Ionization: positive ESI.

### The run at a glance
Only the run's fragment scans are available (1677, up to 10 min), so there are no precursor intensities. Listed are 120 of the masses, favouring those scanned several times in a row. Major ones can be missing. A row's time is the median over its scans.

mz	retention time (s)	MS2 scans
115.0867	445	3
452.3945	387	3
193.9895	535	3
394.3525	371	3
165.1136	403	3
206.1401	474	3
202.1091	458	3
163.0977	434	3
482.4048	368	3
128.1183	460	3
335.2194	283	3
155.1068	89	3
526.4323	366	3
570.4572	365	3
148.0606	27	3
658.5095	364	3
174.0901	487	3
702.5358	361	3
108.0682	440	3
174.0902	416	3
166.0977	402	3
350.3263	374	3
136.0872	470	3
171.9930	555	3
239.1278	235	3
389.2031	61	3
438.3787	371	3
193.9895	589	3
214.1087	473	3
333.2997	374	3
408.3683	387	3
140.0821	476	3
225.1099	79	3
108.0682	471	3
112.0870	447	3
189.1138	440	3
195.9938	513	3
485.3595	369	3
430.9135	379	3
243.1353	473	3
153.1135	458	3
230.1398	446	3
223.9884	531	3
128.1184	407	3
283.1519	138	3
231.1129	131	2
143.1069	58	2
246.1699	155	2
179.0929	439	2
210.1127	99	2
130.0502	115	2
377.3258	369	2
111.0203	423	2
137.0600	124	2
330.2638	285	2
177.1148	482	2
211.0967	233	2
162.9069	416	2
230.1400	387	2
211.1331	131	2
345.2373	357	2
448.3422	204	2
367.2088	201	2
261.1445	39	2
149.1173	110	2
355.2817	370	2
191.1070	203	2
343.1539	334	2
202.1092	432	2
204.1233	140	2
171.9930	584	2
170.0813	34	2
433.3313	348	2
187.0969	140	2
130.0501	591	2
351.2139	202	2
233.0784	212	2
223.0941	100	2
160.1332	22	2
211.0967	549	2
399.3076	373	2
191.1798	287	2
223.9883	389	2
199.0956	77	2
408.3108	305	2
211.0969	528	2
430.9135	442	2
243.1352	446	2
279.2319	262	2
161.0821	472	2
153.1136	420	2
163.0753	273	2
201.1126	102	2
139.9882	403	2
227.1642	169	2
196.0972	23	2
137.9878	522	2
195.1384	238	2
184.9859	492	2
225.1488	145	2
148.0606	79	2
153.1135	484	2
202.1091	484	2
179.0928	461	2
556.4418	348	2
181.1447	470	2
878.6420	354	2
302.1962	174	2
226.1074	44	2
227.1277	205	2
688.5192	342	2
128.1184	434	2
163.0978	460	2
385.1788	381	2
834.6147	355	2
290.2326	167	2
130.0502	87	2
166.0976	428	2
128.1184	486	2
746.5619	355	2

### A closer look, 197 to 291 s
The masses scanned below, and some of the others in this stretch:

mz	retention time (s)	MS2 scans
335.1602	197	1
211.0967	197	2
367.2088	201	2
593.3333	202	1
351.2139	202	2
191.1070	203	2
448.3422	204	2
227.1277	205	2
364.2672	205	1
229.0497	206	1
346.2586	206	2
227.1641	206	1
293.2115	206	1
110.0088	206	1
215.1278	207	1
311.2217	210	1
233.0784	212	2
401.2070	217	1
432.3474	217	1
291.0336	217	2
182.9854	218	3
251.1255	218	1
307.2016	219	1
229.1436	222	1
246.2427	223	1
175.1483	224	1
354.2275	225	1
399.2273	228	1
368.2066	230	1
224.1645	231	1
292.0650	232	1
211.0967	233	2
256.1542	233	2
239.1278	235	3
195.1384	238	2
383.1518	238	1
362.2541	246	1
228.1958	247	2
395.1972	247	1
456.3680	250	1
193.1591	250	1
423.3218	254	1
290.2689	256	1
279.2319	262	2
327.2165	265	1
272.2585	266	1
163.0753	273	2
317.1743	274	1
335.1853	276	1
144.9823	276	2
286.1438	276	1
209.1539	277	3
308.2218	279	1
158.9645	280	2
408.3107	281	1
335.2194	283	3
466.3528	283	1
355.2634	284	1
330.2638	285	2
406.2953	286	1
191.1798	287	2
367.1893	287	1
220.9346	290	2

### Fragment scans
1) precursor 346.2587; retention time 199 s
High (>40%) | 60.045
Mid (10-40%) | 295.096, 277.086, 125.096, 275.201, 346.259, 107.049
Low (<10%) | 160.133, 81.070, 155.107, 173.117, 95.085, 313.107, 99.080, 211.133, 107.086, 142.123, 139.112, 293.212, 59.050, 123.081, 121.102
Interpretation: The ion is C18H36NO5+. A better scan would help confirm this. Estimated probability 0.94.
Fragment ions: 59.050 = C3H7O+; 81.070 = C6H9+; 95.085 = C7H11+; 99.080 = C6H11O+; 107.049 = C7H7O+; 107.086 = C8H11+; 121.102 = C9H13+; 123.081 = C8H11O+; 125.096 = C8H13O+; 139.112 = C9H15O+; 155.107 = C9H15O2+; 160.133 = C8H18NO2+; 173.117 = C9H17O3+; 275.201 = C18H27O2+; 293.212 = C18H29O3+ (loss of 2 H2O + NH3); 346.259 = C18H36NO5+ (precursor)

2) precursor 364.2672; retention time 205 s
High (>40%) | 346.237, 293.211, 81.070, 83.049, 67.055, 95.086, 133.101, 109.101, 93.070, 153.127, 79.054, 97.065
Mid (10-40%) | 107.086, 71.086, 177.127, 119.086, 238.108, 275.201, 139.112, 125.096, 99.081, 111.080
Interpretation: Fragments with one fitting formula: 153.127 C10H17O+, 139.112 C9H15O+, 133.101 C10H13+, 125.096 C8H13O+, 119.086 C9H11+, 111.080 C7H11O+, 109.101 C8H13+, 107.086 C8H11+, 99.081 C6H11O+, 97.065 C6H9O+, 95.086 C7H11+, 93.070 C7H9+, 83.049 C5H7O+, 81.070 C6H9+, 79.054 C6H7+, 71.086 C5H11+, 67.055 C5H7+. No formula scored well. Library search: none.

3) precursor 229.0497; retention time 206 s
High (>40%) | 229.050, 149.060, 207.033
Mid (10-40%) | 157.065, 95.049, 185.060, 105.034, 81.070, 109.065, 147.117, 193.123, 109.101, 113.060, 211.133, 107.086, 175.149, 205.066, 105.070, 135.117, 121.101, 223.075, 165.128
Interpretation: Precursor loses CO2 to 185.060. No formula scored well. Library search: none.

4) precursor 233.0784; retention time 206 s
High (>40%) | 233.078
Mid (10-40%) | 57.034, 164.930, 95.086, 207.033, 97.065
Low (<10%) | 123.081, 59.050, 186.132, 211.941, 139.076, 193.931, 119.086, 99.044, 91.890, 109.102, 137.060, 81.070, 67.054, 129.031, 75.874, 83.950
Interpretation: Tentatively Dimethyl carbate, COC(=O)C1C2C=CC(C2)C1C(=O)OC (C11H14O4, [M+Na]+). Estimated probability 0.59. Class: Carboxylic acids and derivatives.
Fragment ions: 57.034 = C3H5O+; 59.050 = C3H7O+; 67.054 = C5H7+; 81.070 = C6H9+; 95.086 = C7H11+; 97.065 = C6H9O+; 99.044 = C5H7O2+; 109.102 = C8H13+; 119.086 = C9H11+; 123.081 = C8H11O+; 129.031 = C7H6NaO+; 137.060 = C8H9O2+ (loss of C3H5NaO2); 139.076 = C8H11O2+ (loss of C3H3NaO2); 233.078 = C11H14NaO4+ (precursor)
Possible structures for C11H14O4 [M+Na]+ (probability): Dimethyl carbate, COC(=O)C1C2C=CC(C2)C1C(=O)OC (59%); none of these (41%)

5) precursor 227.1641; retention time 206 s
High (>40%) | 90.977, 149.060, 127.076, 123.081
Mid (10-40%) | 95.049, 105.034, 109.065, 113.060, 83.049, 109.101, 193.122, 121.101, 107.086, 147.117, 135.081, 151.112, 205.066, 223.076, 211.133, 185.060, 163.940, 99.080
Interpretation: Likely formula C13H22O3 ([M+H]+, ion C13H23O3+). Estimated probability 0.95.
Fragment ions: 83.049 = C5H7O+; 95.049 = C6H7O+; 99.080 = C6H11O+; 105.034 = C7H5O+; 107.086 = C8H11+; 109.065 = C7H9O+; 109.101 = C8H13+; 113.060 = C6H9O2+; 121.101 = C9H13+; 123.081 = C8H11O+; 127.076 = C7H11O2+; 147.117 = C11H15+; 151.112 = C10H15O+ (loss of C3H8O2); 193.122 = C12H17O2+; 211.133 = C12H19O3+ (loss of CH4)

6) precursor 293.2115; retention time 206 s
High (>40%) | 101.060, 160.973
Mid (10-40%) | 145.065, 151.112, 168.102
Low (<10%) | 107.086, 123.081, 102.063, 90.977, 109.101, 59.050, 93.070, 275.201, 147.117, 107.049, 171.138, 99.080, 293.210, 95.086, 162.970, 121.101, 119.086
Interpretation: Likely formula C18H28O3 ([M+H]+, ion C18H29O3+). Estimated probability 0.89.
Fragment ions: 59.050 = C3H7O+; 93.070 = C7H9+; 95.086 = C7H11+; 99.080 = C6H11O+; 101.060 = C5H9O2+; 107.049 = C7H7O+; 107.086 = C8H11+; 109.101 = C8H13+; 119.086 = C9H11+; 121.101 = C9H13+; 123.081 = C8H11O+; 145.065 = C10H9O+; 147.117 = C11H15+; 151.112 = C10H15O+; 171.138 = C10H19O2+; 275.201 = C18H27O2+ (loss of H2O); 293.210 = C18H29O3+ (precursor)

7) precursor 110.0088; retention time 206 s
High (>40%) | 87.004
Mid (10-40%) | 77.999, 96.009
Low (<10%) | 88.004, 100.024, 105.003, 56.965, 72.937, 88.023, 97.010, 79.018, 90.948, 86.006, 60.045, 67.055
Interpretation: Likely magnesium adduct ion: MgC3H4NO2+. Estimated probability 0.94.

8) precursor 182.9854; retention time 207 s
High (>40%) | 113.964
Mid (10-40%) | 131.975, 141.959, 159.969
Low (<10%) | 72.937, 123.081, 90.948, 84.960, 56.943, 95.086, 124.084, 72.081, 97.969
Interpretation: Reads as inorganic or metal-containing ion. Estimated probability 0.80.

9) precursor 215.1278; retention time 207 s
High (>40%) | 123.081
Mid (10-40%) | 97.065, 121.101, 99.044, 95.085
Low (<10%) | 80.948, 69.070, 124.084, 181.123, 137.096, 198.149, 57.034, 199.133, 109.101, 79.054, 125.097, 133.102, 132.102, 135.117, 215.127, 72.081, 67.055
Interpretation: Likely formula C11H18O4 ([M+H]+, ion C11H19O4+). Estimated probability 0.76.
Fragment ions: 57.034 = C3H5O+; 67.055 = C5H7+; 69.070 = C5H9+; 79.054 = C6H7+; 95.085 = C7H11+; 97.065 = C6H9O+; 99.044 = C5H7O2+; 109.101 = C8H13+; 121.101 = C9H13+ (loss of C2H6O4); 123.081 = C8H11O+ (loss of C3H8O3); 125.097 = C8H13O+ (loss of C3H6O3); 133.102 = C10H13+; 135.117 = C10H15+ (loss of CH4O4); 137.096 = C9H13O+ (loss of C2H6O3); 215.127 = C11H19O4+ (precursor)
Possible structures for C11H18O4 [M+H]+ (probability): COC1OC2(C)CC3CCCCC31OO2 (12%); none of these (88%)

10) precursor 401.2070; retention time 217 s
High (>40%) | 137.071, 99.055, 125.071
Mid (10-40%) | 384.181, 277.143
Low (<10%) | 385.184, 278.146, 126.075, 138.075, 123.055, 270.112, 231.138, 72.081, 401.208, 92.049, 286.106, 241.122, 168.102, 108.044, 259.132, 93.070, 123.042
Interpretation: The ion is C22H29N2O5+. Estimated probability 0.94.
Fragment ions: 72.081 = C4H10N+; 92.049 = C6H6N+; 99.055 = C4H7N2O+; 108.044 = C6H6NO+; 123.055 = C6H7N2O+; 125.071 = C6H9N2O+; 137.071 = C7H9N2O+; 168.102 = C9H14NO2+; 231.138 = C15H19O2+; 241.122 = C16H17O2+; 270.112 = C16H16NO3+; 277.143 = C16H21O4+; 384.181 = C22H26NO5+ (loss of NH3); 401.208 = C22H29N2O5+ (precursor)

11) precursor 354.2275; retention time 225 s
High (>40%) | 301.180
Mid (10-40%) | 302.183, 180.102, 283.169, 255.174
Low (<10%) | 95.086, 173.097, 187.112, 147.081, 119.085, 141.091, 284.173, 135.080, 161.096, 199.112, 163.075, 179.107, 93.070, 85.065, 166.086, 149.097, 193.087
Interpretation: Likely formula C19H28O5 ([M+NH4]+, ion C19H32NO5+). Estimated probability 0.96.
Fragment ions: 93.070 = C7H9+; 95.086 = C7H11+; 119.085 = C9H11+; 135.080 = C9H11O+; 141.091 = C8H13O2+; 147.081 = C10H11O+; 161.096 = C11H13O+; 163.075 = C10H11O2+; 173.097 = C12H13O+; 179.107 = C11H15O2+; 180.102 = C10H14NO2+; 187.112 = C13H15O+; 255.174 = C18H23O+; 283.169 = C19H23O2+; 301.180 = C19H25O3+ (loss of 2 H2O + NH3)

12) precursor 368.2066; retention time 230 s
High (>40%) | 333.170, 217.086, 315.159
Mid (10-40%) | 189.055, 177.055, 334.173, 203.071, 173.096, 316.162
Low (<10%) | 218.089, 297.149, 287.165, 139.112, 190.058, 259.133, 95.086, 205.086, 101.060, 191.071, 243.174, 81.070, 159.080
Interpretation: Likely formula C19H26O6 ([M+NH4]+, ion C19H30NO6+). Estimated probability 0.98.
Fragment ions: 81.070 = C6H9+; 95.086 = C7H11+; 101.060 = C5H9O2+; 139.112 = C9H15O+; 159.080 = C11H11O+; 173.096 = C12H13O+; 177.055 = C10H9O3+; 189.055 = C11H9O3+; 191.071 = C11H11O3+; 205.086 = C12H13O3+; 243.174 = C17H23O+; 259.133 = C16H19O3+; 287.165 = C18H23O3+; 297.149 = C19H21O3+; 315.159 = C19H23O4+ (loss of 2 H2O + NH3); 333.170 = C19H25O5+ (loss of H2O + NH3)

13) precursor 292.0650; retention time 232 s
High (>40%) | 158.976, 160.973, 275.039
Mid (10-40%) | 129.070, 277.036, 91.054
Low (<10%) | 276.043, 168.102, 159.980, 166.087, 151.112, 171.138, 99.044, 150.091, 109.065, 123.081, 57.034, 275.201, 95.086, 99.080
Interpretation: The ion is C16H16Cl2N+. Estimated probability 0.99.
Fragment ions: 91.054 = C7H7+; 129.070 = C10H9+; 158.976 = C7H5Cl2+; 275.039 = C16H13Cl2+ (loss of NH3)

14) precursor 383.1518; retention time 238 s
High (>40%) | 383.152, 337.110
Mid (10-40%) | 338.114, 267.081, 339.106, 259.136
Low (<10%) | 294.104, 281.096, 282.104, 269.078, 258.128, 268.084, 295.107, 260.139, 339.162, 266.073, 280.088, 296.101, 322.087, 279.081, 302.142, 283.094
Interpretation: Likely formula C22H23ClN2O2 ([M+H]+, ion C22H24ClN2O2+). Estimated probability 1.00.
Fragment ions: 258.128 = C19H16N+; 259.136 = C19H17N+•; 267.081 = C17H14ClN+•; 282.104 = C18H17ClN+; 294.104 = C19H17ClN+ (loss of C3H7NO2); 337.110 = C20H18ClN2O+ (loss of C2H6O); 383.152 = C22H24ClN2O2+ (precursor)

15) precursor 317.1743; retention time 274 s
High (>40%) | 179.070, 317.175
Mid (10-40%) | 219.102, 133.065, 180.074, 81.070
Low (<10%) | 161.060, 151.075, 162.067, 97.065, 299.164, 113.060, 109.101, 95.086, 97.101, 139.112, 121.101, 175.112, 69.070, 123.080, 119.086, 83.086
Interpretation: The ion is C19H25O4+. Estimated probability 0.99.
Fragment ions: 69.070 = C5H9+; 81.070 = C6H9+; 83.086 = C6H11+; 95.086 = C7H11+; 97.065 = C6H9O+; 97.101 = C7H13+; 109.101 = C8H13+; 113.060 = C6H9O2+; 119.086 = C9H11+; 121.101 = C9H13+; 123.080 = C8H11O+; 133.065 = C9H9O+; 139.112 = C9H15O+; 151.075 = C9H11O2+; 161.060 = C10H9O2+; 175.112 = C12H15O+; 179.070 = C10H11O3+; 219.102 = C13H15O3+ (loss of C6H10O); 299.164 = C19H23O3+ (loss of H2O); 317.175 = C19H25O4+ (precursor)

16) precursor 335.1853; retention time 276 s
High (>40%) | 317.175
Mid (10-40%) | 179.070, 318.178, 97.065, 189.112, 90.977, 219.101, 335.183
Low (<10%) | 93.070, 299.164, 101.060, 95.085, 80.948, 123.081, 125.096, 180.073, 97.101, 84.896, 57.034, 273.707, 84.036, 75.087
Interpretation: The ion is C19H27O5+. Estimated probability 0.94.
Fragment ions: 57.034 = C3H5O+; 93.070 = C7H9+; 95.085 = C7H11+; 97.065 = C6H9O+; 97.101 = C7H13+; 101.060 = C5H9O2+; 123.081 = C8H11O+; 125.096 = C8H13O+; 179.070 = C10H11O3+; 189.112 = C9H17O4+; 219.101 = C13H15O3+; 299.164 = C19H23O3+ (loss of 2 H2O); 317.175 = C19H25O4+ (loss of H2O); 335.183 = C19H27O5+ (precursor)

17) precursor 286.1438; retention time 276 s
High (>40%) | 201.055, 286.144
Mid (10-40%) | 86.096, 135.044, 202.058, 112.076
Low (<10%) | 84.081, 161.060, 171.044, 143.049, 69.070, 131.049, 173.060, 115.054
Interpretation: [M+H]+ of Piperine (C17H19NO3); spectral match. O=C(C=CC=Cc1ccc2c(c1)OCO2)N1CCCCC1.
Fragment ions: 69.070 = C5H9+; 84.081 = C5H10N+ tetrahydropyridinium (piperidine type); 86.096 = C5H12N+; 112.076 = C6H10NO+; 115.054 = C9H7+; 135.044 = C8H7O2+; 143.049 = C10H7O+; 171.044 = C11H7O2+; 173.060 = C11H9O2+; 201.055 = C12H9O3+ (loss of C5H11N); 286.144 = C17H20NO3+ (precursor)

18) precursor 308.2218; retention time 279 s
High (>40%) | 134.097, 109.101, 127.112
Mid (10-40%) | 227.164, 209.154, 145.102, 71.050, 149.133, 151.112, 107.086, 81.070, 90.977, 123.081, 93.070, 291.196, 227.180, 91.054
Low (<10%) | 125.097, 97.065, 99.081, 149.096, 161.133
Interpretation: The ion is C18H30NO3+. Estimated probability 0.99.
Fragment ions: 71.050 = C4H7O+; 81.070 = C6H9+; 91.054 = C7H7+; 93.070 = C7H9+; 97.065 = C6H9O+; 99.081 = C6H11O+; 107.086 = C8H11+; 109.101 = C8H13+; 123.081 = C8H11O+; 125.097 = C8H13O+; 127.112 = C8H15O+; 134.097 = C9H12N+; 145.102 = C11H13+; 149.096 = C10H13O+; 149.133 = C11H17+; 151.112 = C10H15O+; 161.133 = C12H17+; 209.154 = C13H21O2+ (loss of C5H9NO); 227.164 = C13H23O3+ (loss of C5H7N); 227.180 = C17H23+; 291.196 = C18H27O3+ (loss of NH3)

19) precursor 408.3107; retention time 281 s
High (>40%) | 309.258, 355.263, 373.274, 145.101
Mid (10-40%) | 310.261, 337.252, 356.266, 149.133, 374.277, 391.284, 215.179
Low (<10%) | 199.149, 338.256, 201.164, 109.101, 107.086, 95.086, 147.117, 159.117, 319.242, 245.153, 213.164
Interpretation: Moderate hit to 12-Ketolithocholic acid, CC(CCC(=O)O)C1CCC2C3CCC4CC(O)CCC4(C)C3CC(=O)C12C; C24H38O4 as [M+NH4]+. The formula is firmer than the structure.
Fragment ions: 95.086 = C7H11+; 107.086 = C8H11+; 109.101 = C8H13+; 145.101 = C11H13+; 147.117 = C11H15+; 149.133 = C11H17+; 159.117 = C12H15+; 199.149 = C15H19+; 201.164 = C15H21+; 213.164 = C16H21+; 215.179 = C16H23+; 309.258 = C23H33+; 337.252 = C24H33O+; 355.263 = C24H35O2+ (loss of 2 H2O + NH3); 373.274 = C24H37O3+ (loss of H2O + NH3); 391.284 = C24H39O4+ (loss of NH3)

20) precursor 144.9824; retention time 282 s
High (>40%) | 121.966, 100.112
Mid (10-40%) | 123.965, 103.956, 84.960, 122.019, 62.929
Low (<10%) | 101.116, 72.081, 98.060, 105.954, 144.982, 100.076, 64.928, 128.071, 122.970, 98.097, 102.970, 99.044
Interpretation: Reads as inorganic or metal-containing ion. A better scan would help confirm this. Estimated probability 0.78.

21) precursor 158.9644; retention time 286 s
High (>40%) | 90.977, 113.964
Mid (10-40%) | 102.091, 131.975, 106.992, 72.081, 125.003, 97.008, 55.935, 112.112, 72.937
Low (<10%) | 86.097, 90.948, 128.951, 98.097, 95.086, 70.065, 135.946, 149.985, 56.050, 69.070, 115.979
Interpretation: Reads as salt cluster ion. A better scan would help confirm this. Estimated probability 0.78.

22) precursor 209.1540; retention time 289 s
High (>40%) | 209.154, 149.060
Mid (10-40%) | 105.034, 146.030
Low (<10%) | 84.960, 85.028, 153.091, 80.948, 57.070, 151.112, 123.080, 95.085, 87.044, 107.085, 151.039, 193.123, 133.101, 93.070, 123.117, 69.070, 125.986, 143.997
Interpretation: Tentative composition C13H21O2+.

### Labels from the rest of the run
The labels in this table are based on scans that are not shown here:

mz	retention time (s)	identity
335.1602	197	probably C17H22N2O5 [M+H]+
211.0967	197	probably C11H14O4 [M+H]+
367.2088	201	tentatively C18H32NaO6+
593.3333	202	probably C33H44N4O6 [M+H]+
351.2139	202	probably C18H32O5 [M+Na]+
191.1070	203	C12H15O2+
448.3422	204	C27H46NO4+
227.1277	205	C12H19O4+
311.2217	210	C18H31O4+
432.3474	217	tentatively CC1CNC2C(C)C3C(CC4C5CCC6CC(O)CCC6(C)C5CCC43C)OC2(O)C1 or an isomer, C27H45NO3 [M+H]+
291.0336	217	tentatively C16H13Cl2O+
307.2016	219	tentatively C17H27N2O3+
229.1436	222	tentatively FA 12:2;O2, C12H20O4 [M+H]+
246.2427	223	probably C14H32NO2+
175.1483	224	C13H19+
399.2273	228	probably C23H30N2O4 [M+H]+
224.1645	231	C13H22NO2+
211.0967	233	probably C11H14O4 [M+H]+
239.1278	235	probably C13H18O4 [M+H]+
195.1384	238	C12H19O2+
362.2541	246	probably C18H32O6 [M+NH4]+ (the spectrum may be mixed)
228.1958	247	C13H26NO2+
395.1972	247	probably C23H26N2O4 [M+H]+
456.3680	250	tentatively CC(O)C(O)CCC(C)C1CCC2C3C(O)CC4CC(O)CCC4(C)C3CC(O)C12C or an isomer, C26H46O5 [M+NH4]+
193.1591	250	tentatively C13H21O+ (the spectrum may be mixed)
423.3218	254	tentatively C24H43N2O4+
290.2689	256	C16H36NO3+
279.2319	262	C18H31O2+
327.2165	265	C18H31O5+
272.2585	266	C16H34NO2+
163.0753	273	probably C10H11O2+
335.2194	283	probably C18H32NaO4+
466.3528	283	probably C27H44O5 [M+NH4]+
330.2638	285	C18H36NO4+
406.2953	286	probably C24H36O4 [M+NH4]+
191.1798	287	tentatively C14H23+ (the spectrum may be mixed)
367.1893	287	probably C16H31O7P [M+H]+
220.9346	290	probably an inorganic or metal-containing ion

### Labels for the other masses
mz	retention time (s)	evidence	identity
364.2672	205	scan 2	unlabelled
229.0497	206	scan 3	unlabelled
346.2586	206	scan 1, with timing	probably [M+NH4]+ of the molecule that gives 351.2139 (C18H32O5)
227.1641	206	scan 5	probably C13H22O3 [M+H]+
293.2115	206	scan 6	probably C18H28O3 [M+H]+
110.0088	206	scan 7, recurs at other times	probably a magnesium adduct ion (perhaps background, or a peak's tail)
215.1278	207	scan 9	probably C11H18O4 [M+H]+
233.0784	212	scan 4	tentatively Dimethyl carbate, C11H14O4 [M+Na]+
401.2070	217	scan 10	C22H29N2O5+
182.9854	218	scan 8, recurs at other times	probably an inorganic or metal-containing ion (perhaps background, or a peak's tail)
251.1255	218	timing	probably [M+Na]+ of the molecule that gives 229.1436 (tentatively FA 12:2;O2)
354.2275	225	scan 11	probably C19H28O5 [M+NH4]+
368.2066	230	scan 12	probably C19H26O6 [M+NH4]+
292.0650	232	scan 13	C16H16Cl2N+
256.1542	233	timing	probably [M+NH4]+ of the molecule that gives 239.1278 (C13H18O4)
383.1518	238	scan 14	probably C22H23ClN2O2 [M+H]+
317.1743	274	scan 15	C19H25O4+
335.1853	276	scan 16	C19H27O5+
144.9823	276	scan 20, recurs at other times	probably an inorganic or metal-containing ion (perhaps background, or a peak's tail)
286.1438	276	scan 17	putatively Piperine, C17H19NO3 [M+H]+
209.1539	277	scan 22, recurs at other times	tentatively C13H21O2+ (perhaps background, or a peak's tail)
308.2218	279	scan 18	C18H30NO3+
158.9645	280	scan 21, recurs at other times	probably a salt cluster ion (perhaps background, or a peak's tail)
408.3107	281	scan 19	tentatively 12-Ketolithocholic acid or an isomer, C24H38O4 [M+NH4]+
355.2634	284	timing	probably [M+H-2H2O]+ of the molecule that gives 408.3107 (tentatively 12-Ketolithocholic acid or an isomer)

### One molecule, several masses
- At 202 s, 2 masses probably come from one molecule, C18H32O5: 351.2139 [M+Na]+ and 346.2586 [M+NH4]+.
- At 222 s, 2 masses probably come from one molecule, tentatively FA 12:2;O2 (C12H20O4): 229.1436 [M+H]+ and 251.1255 [M+Na]+.
- At 235 s, 2 masses probably come from one molecule, C13H18O4: 239.1278 [M+H]+ and 256.1542 [M+NH4]+.
- At 281 s, 2 masses probably come from one molecule, tentatively 12-Ketolithocholic acid or an isomer (C24H38O4): 408.3107 [M+NH4]+ and 355.2634 [M+H-2H2O]+.